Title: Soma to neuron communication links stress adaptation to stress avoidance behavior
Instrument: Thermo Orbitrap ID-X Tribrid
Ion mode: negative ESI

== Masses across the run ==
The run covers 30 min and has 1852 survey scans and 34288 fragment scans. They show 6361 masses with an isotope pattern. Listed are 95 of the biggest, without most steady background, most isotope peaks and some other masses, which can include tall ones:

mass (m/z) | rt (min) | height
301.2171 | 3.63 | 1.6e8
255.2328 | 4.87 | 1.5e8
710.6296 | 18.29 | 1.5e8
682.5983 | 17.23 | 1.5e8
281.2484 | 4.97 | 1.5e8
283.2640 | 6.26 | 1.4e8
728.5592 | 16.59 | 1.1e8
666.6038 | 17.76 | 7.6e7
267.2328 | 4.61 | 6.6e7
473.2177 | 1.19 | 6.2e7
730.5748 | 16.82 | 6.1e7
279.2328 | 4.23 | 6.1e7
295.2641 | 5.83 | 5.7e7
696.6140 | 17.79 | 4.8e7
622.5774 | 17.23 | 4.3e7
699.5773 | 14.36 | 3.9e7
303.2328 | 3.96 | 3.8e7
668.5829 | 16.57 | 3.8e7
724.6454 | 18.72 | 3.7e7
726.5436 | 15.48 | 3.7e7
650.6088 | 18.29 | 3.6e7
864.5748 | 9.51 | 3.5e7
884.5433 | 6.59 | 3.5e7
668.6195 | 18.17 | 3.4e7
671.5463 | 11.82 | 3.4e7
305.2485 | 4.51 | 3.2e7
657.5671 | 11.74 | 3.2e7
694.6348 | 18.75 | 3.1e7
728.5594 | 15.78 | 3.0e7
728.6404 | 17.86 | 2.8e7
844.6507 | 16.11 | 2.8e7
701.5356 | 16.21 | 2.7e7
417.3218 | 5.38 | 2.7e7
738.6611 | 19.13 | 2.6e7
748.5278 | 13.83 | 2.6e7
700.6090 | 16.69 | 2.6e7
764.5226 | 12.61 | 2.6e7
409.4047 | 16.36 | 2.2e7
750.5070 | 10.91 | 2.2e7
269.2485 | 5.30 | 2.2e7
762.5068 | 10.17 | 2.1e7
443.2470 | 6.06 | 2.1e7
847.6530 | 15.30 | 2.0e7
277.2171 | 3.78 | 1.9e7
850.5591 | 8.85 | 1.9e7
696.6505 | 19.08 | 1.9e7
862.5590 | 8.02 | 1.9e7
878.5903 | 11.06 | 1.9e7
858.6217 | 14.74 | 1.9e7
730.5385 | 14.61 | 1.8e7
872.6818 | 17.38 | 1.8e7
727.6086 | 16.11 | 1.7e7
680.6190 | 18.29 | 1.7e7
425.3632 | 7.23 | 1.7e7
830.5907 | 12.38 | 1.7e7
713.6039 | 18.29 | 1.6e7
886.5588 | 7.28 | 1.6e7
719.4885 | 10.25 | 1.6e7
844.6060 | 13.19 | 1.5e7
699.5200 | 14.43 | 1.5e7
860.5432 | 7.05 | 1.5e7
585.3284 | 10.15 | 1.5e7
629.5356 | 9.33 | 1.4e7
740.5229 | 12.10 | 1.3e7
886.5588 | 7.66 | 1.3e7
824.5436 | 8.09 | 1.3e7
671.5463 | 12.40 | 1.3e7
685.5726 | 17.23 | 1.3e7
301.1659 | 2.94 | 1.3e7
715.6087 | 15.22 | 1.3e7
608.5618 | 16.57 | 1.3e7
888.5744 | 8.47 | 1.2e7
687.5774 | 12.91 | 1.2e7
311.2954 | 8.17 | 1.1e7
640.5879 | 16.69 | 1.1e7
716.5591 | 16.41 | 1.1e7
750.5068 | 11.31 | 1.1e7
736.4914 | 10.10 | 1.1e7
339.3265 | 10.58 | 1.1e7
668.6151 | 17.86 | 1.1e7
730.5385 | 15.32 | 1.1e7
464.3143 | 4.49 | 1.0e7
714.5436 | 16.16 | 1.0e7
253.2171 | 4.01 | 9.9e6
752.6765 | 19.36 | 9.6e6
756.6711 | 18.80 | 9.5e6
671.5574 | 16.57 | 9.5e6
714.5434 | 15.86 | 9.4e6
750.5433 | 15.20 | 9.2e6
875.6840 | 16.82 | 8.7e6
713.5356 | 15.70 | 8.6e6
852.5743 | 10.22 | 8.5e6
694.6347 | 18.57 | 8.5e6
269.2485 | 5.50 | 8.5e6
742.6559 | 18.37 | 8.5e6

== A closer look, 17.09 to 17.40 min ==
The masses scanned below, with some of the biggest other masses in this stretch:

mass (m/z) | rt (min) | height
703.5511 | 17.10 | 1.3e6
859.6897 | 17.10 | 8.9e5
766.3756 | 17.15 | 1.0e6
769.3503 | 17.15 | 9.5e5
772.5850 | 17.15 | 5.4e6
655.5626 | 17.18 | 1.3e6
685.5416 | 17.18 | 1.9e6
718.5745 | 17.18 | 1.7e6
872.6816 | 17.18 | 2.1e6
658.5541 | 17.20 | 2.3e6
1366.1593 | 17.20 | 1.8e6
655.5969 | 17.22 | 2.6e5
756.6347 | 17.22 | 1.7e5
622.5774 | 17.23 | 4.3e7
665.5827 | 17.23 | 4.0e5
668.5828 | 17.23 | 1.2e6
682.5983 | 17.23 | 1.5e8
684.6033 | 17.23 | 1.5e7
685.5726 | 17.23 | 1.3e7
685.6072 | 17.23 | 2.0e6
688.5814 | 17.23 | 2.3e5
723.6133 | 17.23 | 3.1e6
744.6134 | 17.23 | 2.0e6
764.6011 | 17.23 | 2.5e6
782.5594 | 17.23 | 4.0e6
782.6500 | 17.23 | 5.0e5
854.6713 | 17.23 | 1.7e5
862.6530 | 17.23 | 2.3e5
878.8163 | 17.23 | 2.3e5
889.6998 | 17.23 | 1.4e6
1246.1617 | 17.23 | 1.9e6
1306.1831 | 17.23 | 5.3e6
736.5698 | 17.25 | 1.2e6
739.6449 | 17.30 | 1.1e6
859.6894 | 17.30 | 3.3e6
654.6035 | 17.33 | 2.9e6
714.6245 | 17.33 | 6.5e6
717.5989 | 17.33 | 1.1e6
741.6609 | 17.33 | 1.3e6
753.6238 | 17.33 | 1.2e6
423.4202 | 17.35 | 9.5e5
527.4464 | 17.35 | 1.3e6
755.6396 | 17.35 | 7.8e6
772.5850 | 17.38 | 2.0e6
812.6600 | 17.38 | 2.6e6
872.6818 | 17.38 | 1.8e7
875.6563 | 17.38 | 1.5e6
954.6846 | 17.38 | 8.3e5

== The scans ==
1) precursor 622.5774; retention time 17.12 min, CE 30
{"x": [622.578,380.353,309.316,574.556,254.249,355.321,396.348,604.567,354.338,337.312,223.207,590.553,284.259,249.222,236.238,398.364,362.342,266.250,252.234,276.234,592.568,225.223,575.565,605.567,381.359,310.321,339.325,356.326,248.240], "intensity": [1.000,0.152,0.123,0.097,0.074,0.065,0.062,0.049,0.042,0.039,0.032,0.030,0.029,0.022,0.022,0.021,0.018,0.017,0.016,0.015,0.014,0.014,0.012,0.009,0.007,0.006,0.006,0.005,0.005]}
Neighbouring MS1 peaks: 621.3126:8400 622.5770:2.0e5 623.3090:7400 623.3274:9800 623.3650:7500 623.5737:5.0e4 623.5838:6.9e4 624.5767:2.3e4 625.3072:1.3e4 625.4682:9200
Ion formula C39H76NO4-; adduct and structure open.
Annotated peaks: 622.578 = precursor | 604.567 = C39H74NO3- | 592.568 = C38H74NO3- | 574.556 = C38H72NO2- | 398.364 = C24H48NO3- | 396.348 = C24H46NO3- | 380.353 = C24H46NO2- | 362.342 = C24H44NO- | 355.321 = C22H43O3- | 354.338 = C22H44NO2- | 337.312 = C22H41O2- | 309.316 = C21H41O- | 284.259 = C17H34NO2- | 276.234 = C18H30NO- | 254.249 = C16H32NO- | 252.234 = C16H30NO- | 249.222 = C17H29O- | 236.238 = C16H30N- | 225.223 = C15H29O- | 223.207 = C15H27O-

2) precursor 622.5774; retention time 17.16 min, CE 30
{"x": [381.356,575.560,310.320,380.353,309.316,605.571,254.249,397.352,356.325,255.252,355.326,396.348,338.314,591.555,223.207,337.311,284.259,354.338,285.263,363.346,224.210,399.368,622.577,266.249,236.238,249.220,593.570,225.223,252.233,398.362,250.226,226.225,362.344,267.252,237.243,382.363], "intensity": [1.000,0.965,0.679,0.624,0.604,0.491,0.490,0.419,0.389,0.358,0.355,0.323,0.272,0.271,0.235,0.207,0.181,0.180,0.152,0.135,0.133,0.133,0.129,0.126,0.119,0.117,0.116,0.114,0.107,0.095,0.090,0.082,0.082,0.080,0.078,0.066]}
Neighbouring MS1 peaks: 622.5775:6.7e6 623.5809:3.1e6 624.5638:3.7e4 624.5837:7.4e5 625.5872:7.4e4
Ion formula C39H76NO4-; adduct and structure open.

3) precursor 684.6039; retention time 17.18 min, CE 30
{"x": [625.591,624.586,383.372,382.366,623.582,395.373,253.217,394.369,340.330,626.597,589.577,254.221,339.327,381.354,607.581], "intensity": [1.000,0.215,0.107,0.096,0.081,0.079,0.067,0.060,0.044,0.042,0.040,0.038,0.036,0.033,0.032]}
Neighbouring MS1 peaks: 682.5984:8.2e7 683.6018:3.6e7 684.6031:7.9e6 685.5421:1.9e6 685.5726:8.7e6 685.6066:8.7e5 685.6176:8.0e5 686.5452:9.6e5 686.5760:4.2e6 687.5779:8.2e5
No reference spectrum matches. Tentative formulas, best first: C43H78N3O3- 0.57. The first would be C43H79N3O3 as [M-H]-. If C43H78N3O3-: fragment formulas: 394.369 C25H48NO2-, 253.217 C16H29O2-.

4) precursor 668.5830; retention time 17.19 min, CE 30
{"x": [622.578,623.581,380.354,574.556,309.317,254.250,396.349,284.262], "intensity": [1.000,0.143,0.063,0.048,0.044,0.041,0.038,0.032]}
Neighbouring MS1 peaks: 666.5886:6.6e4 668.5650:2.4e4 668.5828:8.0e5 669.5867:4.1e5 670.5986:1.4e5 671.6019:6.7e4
Appears at about the same time as scan 1, and together they fit one molecule, C39H77NO4, as [M-H]- there and [M+HCOO]- here. That would make the ion C40H78NO6-.
Annotated peaks: 622.578 = C39H76NO4- | 574.556 = C38H72NO2- | 380.354 = C24H46NO2- | 254.250 = C16H32NO-

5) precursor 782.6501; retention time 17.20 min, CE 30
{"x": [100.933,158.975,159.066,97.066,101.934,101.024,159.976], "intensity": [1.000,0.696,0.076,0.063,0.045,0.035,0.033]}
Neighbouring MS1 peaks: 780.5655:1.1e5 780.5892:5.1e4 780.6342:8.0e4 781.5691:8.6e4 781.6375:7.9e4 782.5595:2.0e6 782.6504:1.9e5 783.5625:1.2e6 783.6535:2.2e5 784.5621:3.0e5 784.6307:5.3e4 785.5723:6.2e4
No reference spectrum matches. No confident formula. The spectrum may be mixed.

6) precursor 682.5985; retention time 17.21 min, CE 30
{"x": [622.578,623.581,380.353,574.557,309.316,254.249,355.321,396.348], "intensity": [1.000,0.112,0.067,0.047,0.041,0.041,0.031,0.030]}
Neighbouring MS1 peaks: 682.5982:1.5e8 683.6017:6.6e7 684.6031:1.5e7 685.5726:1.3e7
Ion formula C41H80NO6-; adduct and structure open.
Annotated peaks: 622.578 = C39H76NO4- | 574.557 = C38H72NO2- | 380.353 = C24H46NO2- | 309.316 = C21H41O- | 254.249 = C16H32NO-

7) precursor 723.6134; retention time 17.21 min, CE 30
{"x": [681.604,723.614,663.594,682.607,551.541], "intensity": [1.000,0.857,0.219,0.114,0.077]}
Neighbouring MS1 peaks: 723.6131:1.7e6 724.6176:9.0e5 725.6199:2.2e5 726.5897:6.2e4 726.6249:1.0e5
Ion formula C44H83O7-; adduct and structure open.
Annotated peaks: 723.614 = precursor | 681.604 = C42H81O6- | 663.594 = C42H79O5- | 551.541 = C36H71O3-

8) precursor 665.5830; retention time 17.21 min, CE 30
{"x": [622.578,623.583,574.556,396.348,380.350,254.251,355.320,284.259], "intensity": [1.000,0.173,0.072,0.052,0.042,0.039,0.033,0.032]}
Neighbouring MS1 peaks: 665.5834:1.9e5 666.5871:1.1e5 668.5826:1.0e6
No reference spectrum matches. Tentative formulas, best first: C40H77N2O5- 0.74. If C40H77N2O5-: peaks explained: 622.578 C39H76NO4-, 574.556 C38H72NO2-, 396.348 C24H46NO3-. Losses from the precursor: HNCO to 622.578.

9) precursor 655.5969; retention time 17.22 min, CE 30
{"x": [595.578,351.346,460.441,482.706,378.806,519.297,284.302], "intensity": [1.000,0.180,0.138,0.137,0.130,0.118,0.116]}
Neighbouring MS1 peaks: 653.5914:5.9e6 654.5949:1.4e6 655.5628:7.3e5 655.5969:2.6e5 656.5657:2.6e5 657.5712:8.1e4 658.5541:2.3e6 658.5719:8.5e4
Likely inorganic or metal-containing ion. This scan alone may not settle the call. The spectrum may be mixed.

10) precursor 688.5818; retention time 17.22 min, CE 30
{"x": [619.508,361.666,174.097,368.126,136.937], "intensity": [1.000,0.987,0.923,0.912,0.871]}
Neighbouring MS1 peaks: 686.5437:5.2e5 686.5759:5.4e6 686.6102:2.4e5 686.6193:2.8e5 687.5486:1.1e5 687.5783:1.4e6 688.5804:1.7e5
Likely inorganic or metal-containing ion.

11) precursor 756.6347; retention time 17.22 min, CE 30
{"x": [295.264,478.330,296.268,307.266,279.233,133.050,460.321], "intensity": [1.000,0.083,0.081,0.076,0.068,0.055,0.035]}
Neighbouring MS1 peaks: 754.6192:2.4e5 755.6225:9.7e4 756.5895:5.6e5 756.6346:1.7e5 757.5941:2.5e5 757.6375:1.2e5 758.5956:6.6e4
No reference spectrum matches. Tentative formulas, best first: C44H86NO8- 0.87. The first would be C42H83NO6 as [M+CH3COO]-. If C44H86NO8-: fragment formulas: 295.264 C19H35O2-, 279.233 C18H31O2-, 133.050 C5H9O4-. The spectrum may be mixed.

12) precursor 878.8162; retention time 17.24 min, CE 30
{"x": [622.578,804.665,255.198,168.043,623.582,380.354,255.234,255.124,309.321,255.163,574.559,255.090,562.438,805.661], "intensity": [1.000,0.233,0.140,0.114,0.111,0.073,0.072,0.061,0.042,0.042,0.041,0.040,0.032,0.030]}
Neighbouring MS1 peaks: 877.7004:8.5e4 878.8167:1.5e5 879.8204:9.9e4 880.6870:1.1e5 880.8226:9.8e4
Tentative composition C55H108NO6-. This scan alone may not settle the call.
Annotated peaks: 622.578 = C39H76NO4- | 380.354 = C24H46NO2- | 255.124 = C13H19O5- | 168.043 = C8H8O4-•

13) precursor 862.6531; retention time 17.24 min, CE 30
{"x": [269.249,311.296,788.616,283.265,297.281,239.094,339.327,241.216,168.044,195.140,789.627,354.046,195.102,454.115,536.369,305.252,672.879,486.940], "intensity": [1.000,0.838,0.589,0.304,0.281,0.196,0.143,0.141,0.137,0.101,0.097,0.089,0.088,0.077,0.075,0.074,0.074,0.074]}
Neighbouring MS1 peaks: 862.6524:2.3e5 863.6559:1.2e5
PC 37:0, C45H90NO8P, [M+CH3COO]-; phosphatidylcholine by its class-specific fragments.
Annotated peaks: 788.616 = C44H87NO8P- | 339.327 = C22H43O2- | 311.296 = C20H39O2- | 297.281 = C19H37O2- | 283.265 = C18H35O2- | 269.249 = C17H33O2- | 241.216 = C15H29O2- | 195.140 = C12H19O2- | 195.102 = C11H15O3- | 168.044 = C4H11NO4P-

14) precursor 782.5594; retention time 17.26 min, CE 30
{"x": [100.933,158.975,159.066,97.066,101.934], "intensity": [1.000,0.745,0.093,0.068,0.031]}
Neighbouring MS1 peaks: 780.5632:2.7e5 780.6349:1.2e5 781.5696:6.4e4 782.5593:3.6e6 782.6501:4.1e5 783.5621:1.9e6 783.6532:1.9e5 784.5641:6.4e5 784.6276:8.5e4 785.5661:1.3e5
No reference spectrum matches. No confident formula.

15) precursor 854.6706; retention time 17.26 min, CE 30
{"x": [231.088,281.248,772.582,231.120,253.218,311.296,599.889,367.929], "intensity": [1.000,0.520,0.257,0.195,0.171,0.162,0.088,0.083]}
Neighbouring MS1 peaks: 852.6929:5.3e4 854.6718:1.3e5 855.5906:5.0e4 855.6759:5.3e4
Tentative composition C49H92NO10-. Another ion of the same compound would help confirm this.
Annotated peaks: 311.296 = C20H39O2- | 281.248 = C18H33O2- | 253.218 = C16H29O2- | 231.088 = C10H15O6-

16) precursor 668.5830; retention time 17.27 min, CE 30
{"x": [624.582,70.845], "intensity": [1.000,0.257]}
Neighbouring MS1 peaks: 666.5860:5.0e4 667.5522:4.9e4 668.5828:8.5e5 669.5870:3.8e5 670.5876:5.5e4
Elutes with scan 1, and the two masses fit one molecule, C39H77NO4, as [M-H]- there and [M+HCOO]- here. That would make the ion C40H78NO6-.

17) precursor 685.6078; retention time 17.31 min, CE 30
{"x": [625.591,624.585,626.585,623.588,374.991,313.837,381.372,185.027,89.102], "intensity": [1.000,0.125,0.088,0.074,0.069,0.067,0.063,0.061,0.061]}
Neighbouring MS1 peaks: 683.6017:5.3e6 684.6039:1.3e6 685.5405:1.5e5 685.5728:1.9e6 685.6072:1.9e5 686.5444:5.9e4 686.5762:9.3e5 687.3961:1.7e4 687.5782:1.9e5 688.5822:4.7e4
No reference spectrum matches. Tentative formulas, best first: C40H81N2O6- 0.08. The spectrum may be mixed.

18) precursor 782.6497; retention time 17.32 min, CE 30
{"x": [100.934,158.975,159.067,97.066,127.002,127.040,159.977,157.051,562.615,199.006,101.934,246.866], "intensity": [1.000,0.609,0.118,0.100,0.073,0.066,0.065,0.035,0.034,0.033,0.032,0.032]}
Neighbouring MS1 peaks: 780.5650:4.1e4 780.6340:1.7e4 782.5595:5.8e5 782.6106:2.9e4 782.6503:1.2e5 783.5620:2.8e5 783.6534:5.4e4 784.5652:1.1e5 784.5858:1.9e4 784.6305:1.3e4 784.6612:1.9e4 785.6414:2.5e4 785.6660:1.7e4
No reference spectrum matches. No confident formula. The spectrum may be mixed.

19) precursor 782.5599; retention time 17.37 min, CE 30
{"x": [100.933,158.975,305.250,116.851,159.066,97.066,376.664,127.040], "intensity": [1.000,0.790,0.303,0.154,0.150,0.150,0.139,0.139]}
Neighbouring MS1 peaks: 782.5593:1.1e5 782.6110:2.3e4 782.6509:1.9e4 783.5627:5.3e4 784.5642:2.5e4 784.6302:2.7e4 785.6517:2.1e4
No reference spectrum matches. No confident formula.

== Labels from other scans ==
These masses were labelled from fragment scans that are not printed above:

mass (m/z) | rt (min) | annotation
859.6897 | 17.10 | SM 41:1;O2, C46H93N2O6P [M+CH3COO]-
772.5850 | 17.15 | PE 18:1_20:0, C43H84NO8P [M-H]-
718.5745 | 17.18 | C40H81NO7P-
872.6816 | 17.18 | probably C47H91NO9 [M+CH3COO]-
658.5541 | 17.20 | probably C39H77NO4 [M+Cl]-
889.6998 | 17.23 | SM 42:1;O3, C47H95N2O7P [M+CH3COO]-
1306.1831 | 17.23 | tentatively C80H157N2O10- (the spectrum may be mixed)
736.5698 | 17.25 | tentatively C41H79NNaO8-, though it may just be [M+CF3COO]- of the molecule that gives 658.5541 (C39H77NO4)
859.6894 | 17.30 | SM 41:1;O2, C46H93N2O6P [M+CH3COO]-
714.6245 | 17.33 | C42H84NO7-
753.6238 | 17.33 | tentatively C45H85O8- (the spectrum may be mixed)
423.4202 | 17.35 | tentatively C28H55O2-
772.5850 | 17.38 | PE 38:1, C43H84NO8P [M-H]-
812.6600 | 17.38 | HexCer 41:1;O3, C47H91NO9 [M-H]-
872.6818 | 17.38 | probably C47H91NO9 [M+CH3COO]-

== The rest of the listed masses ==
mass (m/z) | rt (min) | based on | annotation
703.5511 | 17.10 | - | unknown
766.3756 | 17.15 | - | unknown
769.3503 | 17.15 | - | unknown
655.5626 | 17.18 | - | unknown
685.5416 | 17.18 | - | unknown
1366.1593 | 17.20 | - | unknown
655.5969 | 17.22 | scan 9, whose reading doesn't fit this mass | unknown
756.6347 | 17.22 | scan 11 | unknown
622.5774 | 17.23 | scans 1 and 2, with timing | probably [M-H]- of the molecule that gives 658.5541 (C39H77NO4)
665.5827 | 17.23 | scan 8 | unknown
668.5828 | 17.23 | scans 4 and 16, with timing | probably [M+HCOO]- of the molecule that gives 658.5541 (C39H77NO4)
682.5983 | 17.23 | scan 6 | C41H80NO6-
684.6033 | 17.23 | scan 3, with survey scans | probably an isotope peak of 682.5983
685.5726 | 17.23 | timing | probably [M+NO3]- of the molecule that gives 658.5541 (C39H77NO4)
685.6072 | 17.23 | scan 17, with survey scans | probably an isotope peak of 682.5983
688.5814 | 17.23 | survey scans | probably an isotope peak of 685.5726
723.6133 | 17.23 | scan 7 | C44H83O7-
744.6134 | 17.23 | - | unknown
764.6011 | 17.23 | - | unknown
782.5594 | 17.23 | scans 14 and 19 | unknown
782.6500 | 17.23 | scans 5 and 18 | unknown
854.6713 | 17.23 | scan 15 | tentatively C49H92NO10-
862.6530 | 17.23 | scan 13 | PC 37:0, C45H90NO8P [M+CH3COO]-
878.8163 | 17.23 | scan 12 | tentatively C55H108NO6-
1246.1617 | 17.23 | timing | probably [2M-H]- of the molecule that gives 658.5541 (C39H77NO4)
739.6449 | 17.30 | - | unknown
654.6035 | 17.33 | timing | probably [M-H]- of the molecule that gives 714.6245 (C40H81NO5)
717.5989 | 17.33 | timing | probably [M+NO3]- of the molecule that gives 714.6245 (C40H81NO5)
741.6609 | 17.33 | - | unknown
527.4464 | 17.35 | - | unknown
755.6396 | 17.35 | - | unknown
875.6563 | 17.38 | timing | probably [M+NO3]- of the molecule that gives 812.6600 (HexCer 41:1;O3)
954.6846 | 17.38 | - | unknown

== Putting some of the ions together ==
- At 17.20 min, 5 masses probably come from one molecule, C39H77NO4: 658.5541 [M+Cl]-, 622.5774 [M-H]-, 668.5828 [M+HCOO]-, 685.5726 [M+NO3]- and 1246.1617 [2M-H]-.
- At 17.33 min, 3 masses probably come from one molecule, C40H81NO5: 714.6245 [M+CH3COO]-, 654.6035 [M-H]- and 717.5989 [M+NO3]-.
- At 17.38 min, 2 masses probably come from one molecule, HexCer 41:1;O3 (C47H91NO9): 812.6600 [M-H]- and 875.6563 [M+NO3]-.